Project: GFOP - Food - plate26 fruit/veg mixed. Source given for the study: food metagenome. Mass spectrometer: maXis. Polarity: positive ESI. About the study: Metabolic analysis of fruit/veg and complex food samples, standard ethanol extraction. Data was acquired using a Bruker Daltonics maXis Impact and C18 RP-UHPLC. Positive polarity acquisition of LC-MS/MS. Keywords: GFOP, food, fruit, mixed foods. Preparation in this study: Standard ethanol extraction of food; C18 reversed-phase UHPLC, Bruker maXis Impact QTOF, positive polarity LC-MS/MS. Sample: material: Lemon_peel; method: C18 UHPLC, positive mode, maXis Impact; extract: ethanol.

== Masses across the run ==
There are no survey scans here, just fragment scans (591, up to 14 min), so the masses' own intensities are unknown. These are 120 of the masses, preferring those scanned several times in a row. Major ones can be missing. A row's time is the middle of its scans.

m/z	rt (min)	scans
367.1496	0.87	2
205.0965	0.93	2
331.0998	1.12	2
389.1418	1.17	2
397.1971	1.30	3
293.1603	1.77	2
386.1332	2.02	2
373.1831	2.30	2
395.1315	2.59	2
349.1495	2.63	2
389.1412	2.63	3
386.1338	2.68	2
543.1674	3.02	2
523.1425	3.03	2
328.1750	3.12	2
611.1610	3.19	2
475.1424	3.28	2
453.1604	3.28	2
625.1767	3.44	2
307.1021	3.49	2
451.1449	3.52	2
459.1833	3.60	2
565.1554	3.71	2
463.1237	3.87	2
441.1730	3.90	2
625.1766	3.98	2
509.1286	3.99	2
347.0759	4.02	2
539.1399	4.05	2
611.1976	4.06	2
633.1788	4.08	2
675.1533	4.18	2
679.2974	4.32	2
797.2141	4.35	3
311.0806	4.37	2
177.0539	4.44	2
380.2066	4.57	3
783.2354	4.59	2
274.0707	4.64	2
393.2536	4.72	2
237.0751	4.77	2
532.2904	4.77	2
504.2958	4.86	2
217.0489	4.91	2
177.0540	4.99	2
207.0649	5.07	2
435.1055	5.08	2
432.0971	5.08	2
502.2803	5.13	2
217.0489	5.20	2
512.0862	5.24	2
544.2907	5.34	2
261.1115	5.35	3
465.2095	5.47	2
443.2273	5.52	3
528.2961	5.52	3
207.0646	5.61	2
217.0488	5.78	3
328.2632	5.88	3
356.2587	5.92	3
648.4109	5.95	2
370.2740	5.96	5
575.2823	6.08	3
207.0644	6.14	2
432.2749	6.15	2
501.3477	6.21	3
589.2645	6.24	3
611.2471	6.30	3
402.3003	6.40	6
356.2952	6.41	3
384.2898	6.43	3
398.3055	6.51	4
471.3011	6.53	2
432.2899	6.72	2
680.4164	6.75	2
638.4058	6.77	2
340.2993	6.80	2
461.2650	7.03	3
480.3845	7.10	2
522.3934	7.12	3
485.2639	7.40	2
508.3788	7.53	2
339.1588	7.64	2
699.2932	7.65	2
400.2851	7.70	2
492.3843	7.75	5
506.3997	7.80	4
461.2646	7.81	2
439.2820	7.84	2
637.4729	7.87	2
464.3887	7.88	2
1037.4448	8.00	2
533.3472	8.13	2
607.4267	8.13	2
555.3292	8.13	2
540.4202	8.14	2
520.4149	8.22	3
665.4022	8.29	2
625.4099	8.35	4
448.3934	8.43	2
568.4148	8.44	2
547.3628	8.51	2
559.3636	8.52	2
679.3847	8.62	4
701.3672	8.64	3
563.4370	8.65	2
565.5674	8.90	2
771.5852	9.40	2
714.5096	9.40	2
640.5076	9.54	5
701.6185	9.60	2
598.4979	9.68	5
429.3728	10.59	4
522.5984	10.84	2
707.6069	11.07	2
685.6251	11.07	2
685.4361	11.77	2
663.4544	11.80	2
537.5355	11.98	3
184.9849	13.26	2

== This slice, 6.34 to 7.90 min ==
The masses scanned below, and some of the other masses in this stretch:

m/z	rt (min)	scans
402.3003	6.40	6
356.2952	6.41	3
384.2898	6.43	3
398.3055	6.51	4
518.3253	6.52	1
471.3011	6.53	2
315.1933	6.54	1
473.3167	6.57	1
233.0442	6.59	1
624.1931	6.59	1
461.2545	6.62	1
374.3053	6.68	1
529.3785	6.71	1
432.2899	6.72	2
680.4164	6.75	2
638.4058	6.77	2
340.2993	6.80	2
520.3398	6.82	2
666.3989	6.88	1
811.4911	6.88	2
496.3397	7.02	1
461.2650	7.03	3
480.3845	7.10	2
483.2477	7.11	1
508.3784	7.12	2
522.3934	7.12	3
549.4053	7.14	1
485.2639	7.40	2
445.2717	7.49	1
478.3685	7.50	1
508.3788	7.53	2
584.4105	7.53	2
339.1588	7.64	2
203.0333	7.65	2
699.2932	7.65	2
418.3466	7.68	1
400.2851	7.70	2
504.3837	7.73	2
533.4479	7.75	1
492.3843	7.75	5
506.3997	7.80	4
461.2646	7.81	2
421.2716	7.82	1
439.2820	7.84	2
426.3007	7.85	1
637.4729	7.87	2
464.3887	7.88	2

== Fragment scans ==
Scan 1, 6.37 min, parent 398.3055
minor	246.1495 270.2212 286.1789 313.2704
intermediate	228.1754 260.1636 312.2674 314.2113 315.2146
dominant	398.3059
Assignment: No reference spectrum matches. Candidate ion formulas, none certain: C26H40NO2+, score 0.79. Under C26H40NO2+: fragments: 314.2113 C20H28NO2+, 312.2674 C22H34N+, 286.1789 C18H24NO2+, 270.2212 C19H28N+, 260.1636 C16H22NO2+, 246.1495 C15H20NO2+, 228.1754 C16H22N+.

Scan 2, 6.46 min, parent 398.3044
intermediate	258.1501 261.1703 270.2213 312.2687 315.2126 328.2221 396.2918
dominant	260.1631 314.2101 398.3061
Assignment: Tentative composition C26H40NO2+.
Annotated peaks:
  260.1631 C16H22NO2+
  270.2213 C19H28N+
  312.2687 C22H34N+ (loss of C4H6O2)
  314.2101 C20H28NO2+ (loss of C6H12)
  398.3061 C26H40NO2+ precursor

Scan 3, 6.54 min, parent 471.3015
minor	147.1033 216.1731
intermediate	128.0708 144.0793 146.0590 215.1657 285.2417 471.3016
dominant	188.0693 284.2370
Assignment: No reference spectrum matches. Candidate ion formulas, none certain: C31H39N2O2+, score 0.09.

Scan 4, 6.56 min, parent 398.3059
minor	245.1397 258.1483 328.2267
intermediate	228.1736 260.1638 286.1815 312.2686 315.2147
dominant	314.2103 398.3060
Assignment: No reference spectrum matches. Candidate ion formulas, none certain: C26H40NO2+, score 0.73. Under C26H40NO2+: assigned product ions: 328.2267 C21H30NO2+, 314.2103 C20H28NO2+, 312.2686 C22H34N+, 286.1815 C18H24NO2+, 260.1638 C16H22NO2+, 258.1483 C16H20NO2+, 228.1736 C16H22N+.

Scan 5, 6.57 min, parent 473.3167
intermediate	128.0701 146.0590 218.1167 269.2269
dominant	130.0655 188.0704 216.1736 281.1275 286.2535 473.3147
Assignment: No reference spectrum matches. No confident formula. Low-mass fragments fit 130.0655 C9H8N+. Commonly read as 130.0655 (indole methylene), though other structures fit.

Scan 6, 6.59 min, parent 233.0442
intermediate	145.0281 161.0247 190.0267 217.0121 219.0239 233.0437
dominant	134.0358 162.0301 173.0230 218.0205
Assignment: C12H9O5+; most likely C12H8O5 as [M+H]+. No structure assigned. Class: Coumarins and derivatives.
Annotated peaks:
  145.0281 C9H5O2+ (loss of C3H4O3)
  233.0437 C12H9O5+ precursor
Ranked candidates for C12H8O5 [M+H]+:
  8-Hydroxybergapten, COc1c2ccoc2c(O)c2oc(=O)ccc12: 5%
  5-Hydroxyxanthotoxin, COc1c2occc2c(O)c2ccc(=O)oc12: 5%
  6-hydroxy-5-methoxyfuro[2,3-h]chromen-2-one, COc1c(O)c2occc2c2oc(=O)ccc12 (in silico): 3%
  not listed: 87%

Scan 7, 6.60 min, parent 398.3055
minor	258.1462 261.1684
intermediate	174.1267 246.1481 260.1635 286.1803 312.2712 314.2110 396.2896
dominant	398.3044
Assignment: Tentative composition C26H40NO2+.
Annotated peaks:
  174.1267 C12H16N+
  246.1481 C15H20NO2+
  258.1462 C16H20NO2+
  260.1635 C16H22NO2+
  286.1803 C18H24NO2+
  314.2110 C20H28NO2+ (loss of C6H12)
  398.3044 C26H40NO2+ precursor

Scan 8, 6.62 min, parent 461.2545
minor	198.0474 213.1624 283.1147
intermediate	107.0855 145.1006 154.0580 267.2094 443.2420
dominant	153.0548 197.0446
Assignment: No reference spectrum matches. No confident formula. Precursor loses H2O to 443.2420. Low-mass fragments fit 145.1006 C11H13+, 107.0855 C8H11+.

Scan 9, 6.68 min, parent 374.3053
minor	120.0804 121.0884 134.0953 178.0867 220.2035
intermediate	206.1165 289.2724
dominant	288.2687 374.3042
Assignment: Composition C24H40NO2+; not identified further.
Annotated peaks:
  120.0804 C8H10N+
  134.0953 C9H12N+
  178.0867 C10H12NO2+
  206.1165 C12H16NO2+
  220.2035 C15H26N+
  288.2687 C20H34N+ (loss of C4H6O2)
  374.3042 C24H40NO2+ precursor

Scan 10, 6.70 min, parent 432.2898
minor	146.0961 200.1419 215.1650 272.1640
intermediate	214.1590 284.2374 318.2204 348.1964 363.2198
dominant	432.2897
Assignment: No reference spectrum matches. No confident formula. Low-mass fragments fit 146.0961 C10H12N+.

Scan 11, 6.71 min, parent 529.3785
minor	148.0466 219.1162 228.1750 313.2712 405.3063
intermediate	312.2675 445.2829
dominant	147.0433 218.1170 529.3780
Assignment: Tentative composition C35H49N2O2+.
Annotated peaks:
  147.0433 C9H7O2+
  218.1170 C13H16NO2+
  219.1162 C17H15+
  228.1750 C16H22N+
  312.2675 C22H34N+
  445.2829 C29H37N2O2+ (loss of C6H12)
  529.3780 C35H49N2O2+ precursor

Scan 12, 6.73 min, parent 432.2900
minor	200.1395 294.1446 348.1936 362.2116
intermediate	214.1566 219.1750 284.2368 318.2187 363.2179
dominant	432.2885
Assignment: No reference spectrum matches. Candidate ion formulas, none certain: C29H38NO2+, score 0.64. Top candidate: [M+H]+ of C29H37NO2. Under C29H38NO2+: fragments: 362.2116 C24H28NO2+, 348.1936 C23H26NO2+, 318.2187 C23H28N+, 284.2368 C20H30N+, 219.1750 C15H23O+, 214.1566 C15H20N+.

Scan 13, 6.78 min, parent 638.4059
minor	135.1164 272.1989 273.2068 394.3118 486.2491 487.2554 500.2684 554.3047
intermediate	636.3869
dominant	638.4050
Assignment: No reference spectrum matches. Candidate ion formulas, none certain: C38H56NO7+, score 0.14. Low-mass fragments fit 135.1164 C10H15+.

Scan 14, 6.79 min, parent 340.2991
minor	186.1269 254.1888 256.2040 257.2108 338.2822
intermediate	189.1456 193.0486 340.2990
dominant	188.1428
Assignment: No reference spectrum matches. Candidate ion formulas, none certain: C24H38N+, score 0.85. Under C24H38N+: peaks explained: 256.2040 C18H26N+, 188.1428 C13H18N+.

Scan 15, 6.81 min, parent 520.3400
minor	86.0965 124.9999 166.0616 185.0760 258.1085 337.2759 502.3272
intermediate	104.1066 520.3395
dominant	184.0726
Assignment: lysophosphatidylcholine; LPC 18:2; C26H50NO7P; [M+H]+.
Annotated peaks:
  86.0965 C5H12N+
  104.1066 C5H14NO+
  124.9999 C2H6O4P+
  184.0726 C5H15NO4P+
  502.3272 C26H49NO6P+ (loss of H2O)
  520.3395 C26H51NO7P+ precursor

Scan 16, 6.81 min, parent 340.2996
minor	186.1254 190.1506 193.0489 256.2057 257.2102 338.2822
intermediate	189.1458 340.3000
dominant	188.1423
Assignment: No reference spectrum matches. Candidate ion formulas, none certain: C24H38N+, score 0.64. Under C24H38N+: peaks explained: 256.2057 C18H26N+, 188.1423 C13H18N+.

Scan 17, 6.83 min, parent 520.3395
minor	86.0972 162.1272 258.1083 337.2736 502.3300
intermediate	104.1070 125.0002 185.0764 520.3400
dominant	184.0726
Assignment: LPC 18:2, C26H50NO7P, [M+H]+; lysophosphatidylcholine by its class-specific fragments.
Annotated peaks:
  86.0972 C5H12N+
  104.1070 C5H14NO+
  125.0002 C2H6O4P+
  162.1272 C11H16N+
  184.0726 C5H15NO4P+
  258.1083 C8H21NO6P+
  337.2736 C21H37O3+
  502.3300 C26H49NO6P+ (loss of H2O)
  520.3400 C26H51NO7P+ precursor

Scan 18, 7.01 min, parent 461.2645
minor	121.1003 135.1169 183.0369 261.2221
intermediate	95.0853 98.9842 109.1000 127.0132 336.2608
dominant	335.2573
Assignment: C23H42O7P+; most likely C23H41O7P as [M+H]+. No structure assigned. Class: Glycerophospholipids.
Annotated peaks:
  95.0853 C7H11+
  98.9842 H4O4P+
  109.1000 C8H13+
  121.1003 C9H13+
  135.1169 C10H15+
  261.2221 C18H29O+
  335.2573 C21H35O3+
Ranked candidates for C23H41O7P [M+H]+:
  CCC=CCC=CCC=CCCCCCCCC(=O)OCC(O)COP(=O)(O)OCC: 44%
  CCC=CCC=CCC=CCCCCCCCC(=O)OC(CO)COP(=O)(O)OCC (in silico): 4%
  not listed: 52%

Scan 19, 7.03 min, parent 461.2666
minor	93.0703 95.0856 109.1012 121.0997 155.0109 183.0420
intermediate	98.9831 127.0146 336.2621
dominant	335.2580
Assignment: C23H42O7P+; most likely C23H41O7P as [M+H]+. No structure assigned. Class: Glycerophospholipids.
Annotated peaks:
  93.0703 C7H9+
  95.0856 C7H11+
  98.9831 H4O4P+
  109.1012 C8H13+
  121.0997 C9H13+
  127.0146 C2H8O4P+
  335.2580 C21H35O3+
Ranked candidates for C23H41O7P [M+H]+:
  CCC=CCC=CCC=CCCCCCCCC(=O)OCC(O)COP(=O)(O)OCC: 44%
  CCC=CCC=CCC=CCCCCCCCC(=O)OC(CO)COP(=O)(O)OCC (in silico): 4%
  not listed: 52%

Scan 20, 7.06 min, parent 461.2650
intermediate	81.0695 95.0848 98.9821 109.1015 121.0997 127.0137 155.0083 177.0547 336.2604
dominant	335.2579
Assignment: C23H42O7P+; most likely C23H41O7P as [M+H]+. No structure assigned. Class: Glycerophospholipids.
Annotated peaks:
  81.0695 C6H9+
  95.0848 C7H11+
  109.1015 C8H13+
  121.0997 C9H13+
  127.0137 C2H8O4P+
  177.0547 C10H9O3+
  335.2579 C21H35O3+
Ranked candidates for C23H41O7P [M+H]+:
  CCC=CCC=CCC=CCCCCCCCC(=O)OCC(O)COP(=O)(O)OCC: 44%
  CCC=CCC=CCC=CCCCCCCCC(=O)OC(CO)COP(=O)(O)OCC (in silico): 4%
  not listed: 52%

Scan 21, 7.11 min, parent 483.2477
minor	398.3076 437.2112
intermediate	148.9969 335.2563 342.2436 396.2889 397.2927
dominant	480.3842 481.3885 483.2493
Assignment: Comes out with scan 18, and the two masses fit one molecule, C23H41O7P, as [M+H]+ there and [M+Na]+ here. That would make the ion C23H41NaO7P+.

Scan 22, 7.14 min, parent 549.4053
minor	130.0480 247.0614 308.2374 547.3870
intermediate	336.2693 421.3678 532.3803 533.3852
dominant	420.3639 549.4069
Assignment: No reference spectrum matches. No confident formula. Precursor loses NH3 to 532.3803, C5H7NO3 to 420.3639.

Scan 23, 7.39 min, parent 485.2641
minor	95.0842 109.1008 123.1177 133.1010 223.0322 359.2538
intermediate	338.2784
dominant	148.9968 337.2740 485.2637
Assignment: Tentatively CCCCCC=CCC=CCCCCCCCC(=O)OCC(O)COP(=O)(O)OCC or a related isomer (C23H43O7P, [M+Na]+). Class: Glycerophospholipids.
Annotated peaks:
  95.0842 C7H11+
  109.1008 C8H13+
  123.1177 C9H15+
  133.1010 C10H13+
  148.9968 C2H7NaO4P+
  223.0322 C5H13NaO6P+
  337.2740 C21H37O3+
  359.2538 C21H36NaO3+
  485.2637 C23H43NaO7P+ precursor
Ranked candidates for C23H43O7P [M+Na]+:
  CCCCCC=CCC=CCCCCCCCC(=O)OCC(O)COP(=O)(O)OCC: 35%
  CCCCCC=CCC=CCCCCCCCC(=O)OCC(O)COP(=O)(OC)OC (in silico): 7%
  not listed: 58%

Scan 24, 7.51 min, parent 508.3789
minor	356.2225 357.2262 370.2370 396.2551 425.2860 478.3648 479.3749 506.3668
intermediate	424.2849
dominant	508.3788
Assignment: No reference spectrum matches. Candidate ion formulas, none certain: C33H50NO3+, score 0.54. Top candidate: [M+H]+ of C33H49NO3. Under C33H50NO3+: fragments: 478.3648 C32H48NO2+, 424.2849 C27H38NO3+, 396.2551 C25H34NO3+, 370.2370 C23H32NO3+, 356.2225 C22H30NO3+. Precursor loses CH2O to 478.3648.

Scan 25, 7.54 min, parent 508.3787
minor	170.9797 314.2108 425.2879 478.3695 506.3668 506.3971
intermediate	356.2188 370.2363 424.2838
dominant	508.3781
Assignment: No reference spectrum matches. Candidate ion formulas, none certain: C33H50NO3+, score 0.49. Precursor loses CH2O to 478.3695.

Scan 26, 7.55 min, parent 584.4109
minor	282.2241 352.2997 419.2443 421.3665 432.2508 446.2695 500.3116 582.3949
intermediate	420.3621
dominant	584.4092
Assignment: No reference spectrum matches. Candidate ion formulas, none certain: C39H54NO3+, score 0.22.

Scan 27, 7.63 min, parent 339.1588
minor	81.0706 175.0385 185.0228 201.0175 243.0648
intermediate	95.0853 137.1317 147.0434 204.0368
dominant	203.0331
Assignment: Likely 8-geranyloxypsoralen, CC(C)=CCCC(C)=CCOc1c2occc2cc2ccc(=O)oc12 or a close isomer (C21H22O4, [M+H]+). Class: Coumarins and derivatives.
Annotated peaks:
  81.0706 C6H9+
  95.0853 C7H11+
  137.1317 C10H17+
  147.0434 C9H7O2+
  175.0385 C10H7O3+
  203.0331 C11H7O4+
  243.0648 C14H11O4+ (loss of C7H12)
Ranked candidates for C21H22O4 [M+H]+:
  8-geranyloxypsoralen, CC(C)=CCCC(C)=CCOc1c2occc2cc2ccc(=O)oc12: 26%
  CC1=C(COc2c3occc3cc3ccc(=O)oc23)CC(C)(C)CC1: 8%
  not listed: 66%

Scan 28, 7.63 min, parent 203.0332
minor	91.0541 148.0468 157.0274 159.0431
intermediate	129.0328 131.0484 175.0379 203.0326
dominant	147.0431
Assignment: Composition C11H7O4+; not identified further. Class: Coumarins and derivatives.
Annotated peaks:
  129.0328 C9H5O+ (loss of C2H2O3)
  131.0484 C9H7O+ (loss of C2O3)
  147.0431 C9H7O2+ (loss of C2O2)
  175.0379 C10H7O3+ (loss of CO)
  203.0326 C11H7O4+ precursor

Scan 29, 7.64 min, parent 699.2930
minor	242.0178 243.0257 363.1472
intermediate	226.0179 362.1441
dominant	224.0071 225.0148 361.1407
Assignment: Comes out with scan 27, and together they fit one molecule, C21H22O4, as [M+H]+ there and [2M+Na]+ here. That would make the ion C42H44NaO8+.
Annotated peaks:
  225.0148 C11H6NaO4+
  243.0257 C11H8NaO5+

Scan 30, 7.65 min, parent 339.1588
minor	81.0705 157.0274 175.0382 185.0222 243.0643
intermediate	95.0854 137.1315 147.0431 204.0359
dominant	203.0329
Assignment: Likely 8-geranyloxypsoralen, CC(C)=CCCC(C)=CCOc1c2occc2cc2ccc(=O)oc12 or a close isomer (C21H22O4, [M+H]+). Class: Coumarins and derivatives.
Annotated peaks:
  81.0705 C6H9+
  95.0854 C7H11+
  137.1315 C10H17+
  147.0431 C9H7O2+
  175.0382 C10H7O3+
  203.0329 C11H7O4+
  243.0643 C14H11O4+ (loss of C7H12)
Ranked candidates for C21H22O4 [M+H]+:
  8-geranyloxypsoralen, CC(C)=CCCC(C)=CCOc1c2occc2cc2ccc(=O)oc12: 26%
  CC1=C(COc2c3occc3cc3ccc(=O)oc23)CC(C)(C)CC1: 8%
  not listed: 66%

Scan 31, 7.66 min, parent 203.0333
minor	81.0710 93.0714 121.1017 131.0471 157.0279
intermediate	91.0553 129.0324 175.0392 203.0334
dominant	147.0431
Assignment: C11H7O4+; most likely C11H6O4 as [M+H]+. No structure assigned.
Annotated peaks:
  129.0324 C9H5O+ (loss of C2H2O3)
  147.0431 C9H7O2+ (loss of C2O2)
  175.0392 C10H7O3+ (loss of CO)
  203.0334 C11H7O4+ precursor

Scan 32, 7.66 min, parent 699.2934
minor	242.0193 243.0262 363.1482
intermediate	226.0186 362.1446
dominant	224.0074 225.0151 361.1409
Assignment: Appears at about the same time as scan 27, and the two masses fit one molecule, C21H22O4, as [M+H]+ there and [2M+Na]+ here. So this ion is probably C42H44NaO8+.
Annotated peaks:
  225.0151 C11H6NaO4+

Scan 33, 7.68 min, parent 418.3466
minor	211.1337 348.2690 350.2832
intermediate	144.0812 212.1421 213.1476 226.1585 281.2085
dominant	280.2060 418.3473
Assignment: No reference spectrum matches. Candidate ion formulas, none certain: C30H44N+, score 0.67. Under C30H44N+: fragment formulas: 350.2832 C25H36N+, 348.2690 C25H34N+, 280.2060 C20H26N+, 226.1585 C16H20N+, 212.1421 C15H18N+, 144.0812 C10H10N+.

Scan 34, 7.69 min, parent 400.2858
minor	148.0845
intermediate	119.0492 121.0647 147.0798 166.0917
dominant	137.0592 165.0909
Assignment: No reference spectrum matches. Candidate ion formulas, none certain: C25H38NO3+, score 0.62. Top candidate: [M+H]+ of C25H37NO3. Under C25H38NO3+: fragment formulas: 165.0909 C10H13O2+, 147.0798 C10H11O+, 137.0592 C8H9O2+, 121.0647 C8H9O+, 119.0492 C8H7O+.

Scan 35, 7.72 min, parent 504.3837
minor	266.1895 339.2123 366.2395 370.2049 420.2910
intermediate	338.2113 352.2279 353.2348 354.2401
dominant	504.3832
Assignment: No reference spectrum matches. Candidate ion formulas, none certain: C34H50NO2+, score 0.67. Under C34H50NO2+: fragment formulas: 420.2910 C28H38NO2+, 366.2395 C24H32NO2+, 354.2401 C23H32NO2+, 352.2279 C23H30NO2+, 338.2113 C22H28NO2+, 266.1895 C19H24N+.

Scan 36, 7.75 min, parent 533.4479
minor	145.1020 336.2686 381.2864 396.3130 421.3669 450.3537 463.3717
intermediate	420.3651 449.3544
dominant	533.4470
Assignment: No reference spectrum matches. No confident formula.

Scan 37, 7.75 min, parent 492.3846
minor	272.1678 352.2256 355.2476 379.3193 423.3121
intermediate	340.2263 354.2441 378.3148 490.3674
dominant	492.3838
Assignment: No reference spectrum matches. Candidate ion formulas, none certain: C33H50NO2+, score 0.49.

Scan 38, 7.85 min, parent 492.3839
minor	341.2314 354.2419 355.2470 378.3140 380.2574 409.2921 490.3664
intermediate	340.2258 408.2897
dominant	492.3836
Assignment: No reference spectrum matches. Candidate ion formulas, none certain: C33H50NO2+, score 0.70. Under C33H50NO2+: peaks explained: 408.2897 C27H38NO2+, 380.2574 C25H34NO2+, 378.3140 C27H40N+, 354.2419 C23H32NO2+, 340.2258 C22H30NO2+.

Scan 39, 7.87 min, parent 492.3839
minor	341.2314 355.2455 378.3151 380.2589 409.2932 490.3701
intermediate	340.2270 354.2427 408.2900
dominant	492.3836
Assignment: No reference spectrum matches. Candidate ion formulas, none certain: C33H50NO2+, score 0.65. Under C33H50NO2+: assigned ions: 408.2900 C27H38NO2+, 380.2589 C25H34NO2+, 378.3151 C27H40N+, 354.2427 C23H32NO2+, 340.2270 C22H30NO2+.

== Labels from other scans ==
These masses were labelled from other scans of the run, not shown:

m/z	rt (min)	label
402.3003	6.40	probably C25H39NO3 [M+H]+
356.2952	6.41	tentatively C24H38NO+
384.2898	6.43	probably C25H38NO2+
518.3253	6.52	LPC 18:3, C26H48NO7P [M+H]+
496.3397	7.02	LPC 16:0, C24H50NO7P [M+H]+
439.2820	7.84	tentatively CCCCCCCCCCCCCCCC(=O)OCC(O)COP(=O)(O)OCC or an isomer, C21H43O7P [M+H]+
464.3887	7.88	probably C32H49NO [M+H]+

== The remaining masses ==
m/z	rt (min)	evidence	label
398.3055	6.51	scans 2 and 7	tentatively C26H40NO2+
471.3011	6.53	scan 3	unlabelled
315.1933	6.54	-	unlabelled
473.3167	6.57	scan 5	unlabelled
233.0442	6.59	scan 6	probably C12H8O5 [M+H]+
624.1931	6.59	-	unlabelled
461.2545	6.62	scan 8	unlabelled
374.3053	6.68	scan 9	C24H40NO2+
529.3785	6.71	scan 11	tentatively C35H49N2O2+
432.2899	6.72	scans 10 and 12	unlabelled
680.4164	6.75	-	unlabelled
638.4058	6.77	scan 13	unlabelled
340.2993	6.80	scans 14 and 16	unlabelled
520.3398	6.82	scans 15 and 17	LPC 18:2, C26H50NO7P [M+H]+
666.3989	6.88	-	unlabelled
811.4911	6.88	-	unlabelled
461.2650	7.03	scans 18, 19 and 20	probably C23H41O7P [M+H]+
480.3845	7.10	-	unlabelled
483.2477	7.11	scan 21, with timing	probably [M+Na]+ of the molecule that gives 461.2650 (C23H41O7P)
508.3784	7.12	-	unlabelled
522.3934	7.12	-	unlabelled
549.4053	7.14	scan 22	unlabelled
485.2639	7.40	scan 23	tentatively CCCCCC=CCC=CCCCCCCCC(=O)OCC(O)COP(=O)(O)OCC or an isomer, C23H43O7P [M+Na]+
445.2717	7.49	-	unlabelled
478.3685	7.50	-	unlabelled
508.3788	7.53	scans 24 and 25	unlabelled
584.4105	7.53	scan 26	unlabelled
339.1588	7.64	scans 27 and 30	likely 8-geranyloxypsoralen or an isomer, C21H22O4 [M+H]+
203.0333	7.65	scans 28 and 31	probably C11H6O4 [M+H]+
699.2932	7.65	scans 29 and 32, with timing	probably [2M+Na]+ of the molecule that gives 339.1588 (likely 8-geranyloxypsoralen or an isomer)
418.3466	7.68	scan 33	unlabelled
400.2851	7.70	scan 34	unlabelled
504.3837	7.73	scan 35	unlabelled
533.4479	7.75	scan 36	unlabelled
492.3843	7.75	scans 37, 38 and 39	unlabelled
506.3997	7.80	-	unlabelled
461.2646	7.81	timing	probably [M+Na]+ of the molecule that gives 439.2820 (tentatively CCCCCCCCCCCCCCCC(=O)OCC(O)COP(=O)(O)OCC or an isomer)
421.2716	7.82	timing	probably [M+H-H2O]+ of the molecule that gives 439.2820 (tentatively CCCCCCCCCCCCCCCC(=O)OCC(O)COP(=O)(O)OCC or an isomer)
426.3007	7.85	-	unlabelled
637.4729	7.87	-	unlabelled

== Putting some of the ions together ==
- At 7.03 min, 2 masses probably come from one molecule, C23H41O7P: 461.2650 [M+H]+ and 483.2477 [M+Na]+.
- At 7.64 min, 2 masses probably come from one molecule, likely 8-geranyloxypsoralen or an isomer (C21H22O4): 339.1588 [M+H]+ and 699.2932 [2M+Na]+.
- At 7.84 min, 3 masses probably come from one molecule, tentatively CCCCCCCCCCCCCCCC(=O)OCC(O)COP(=O)(O)OCC or an isomer (C21H43O7P): 439.2820 [M+H]+, 461.2646 [M+Na]+ and 421.2716 [M+H-H2O]+.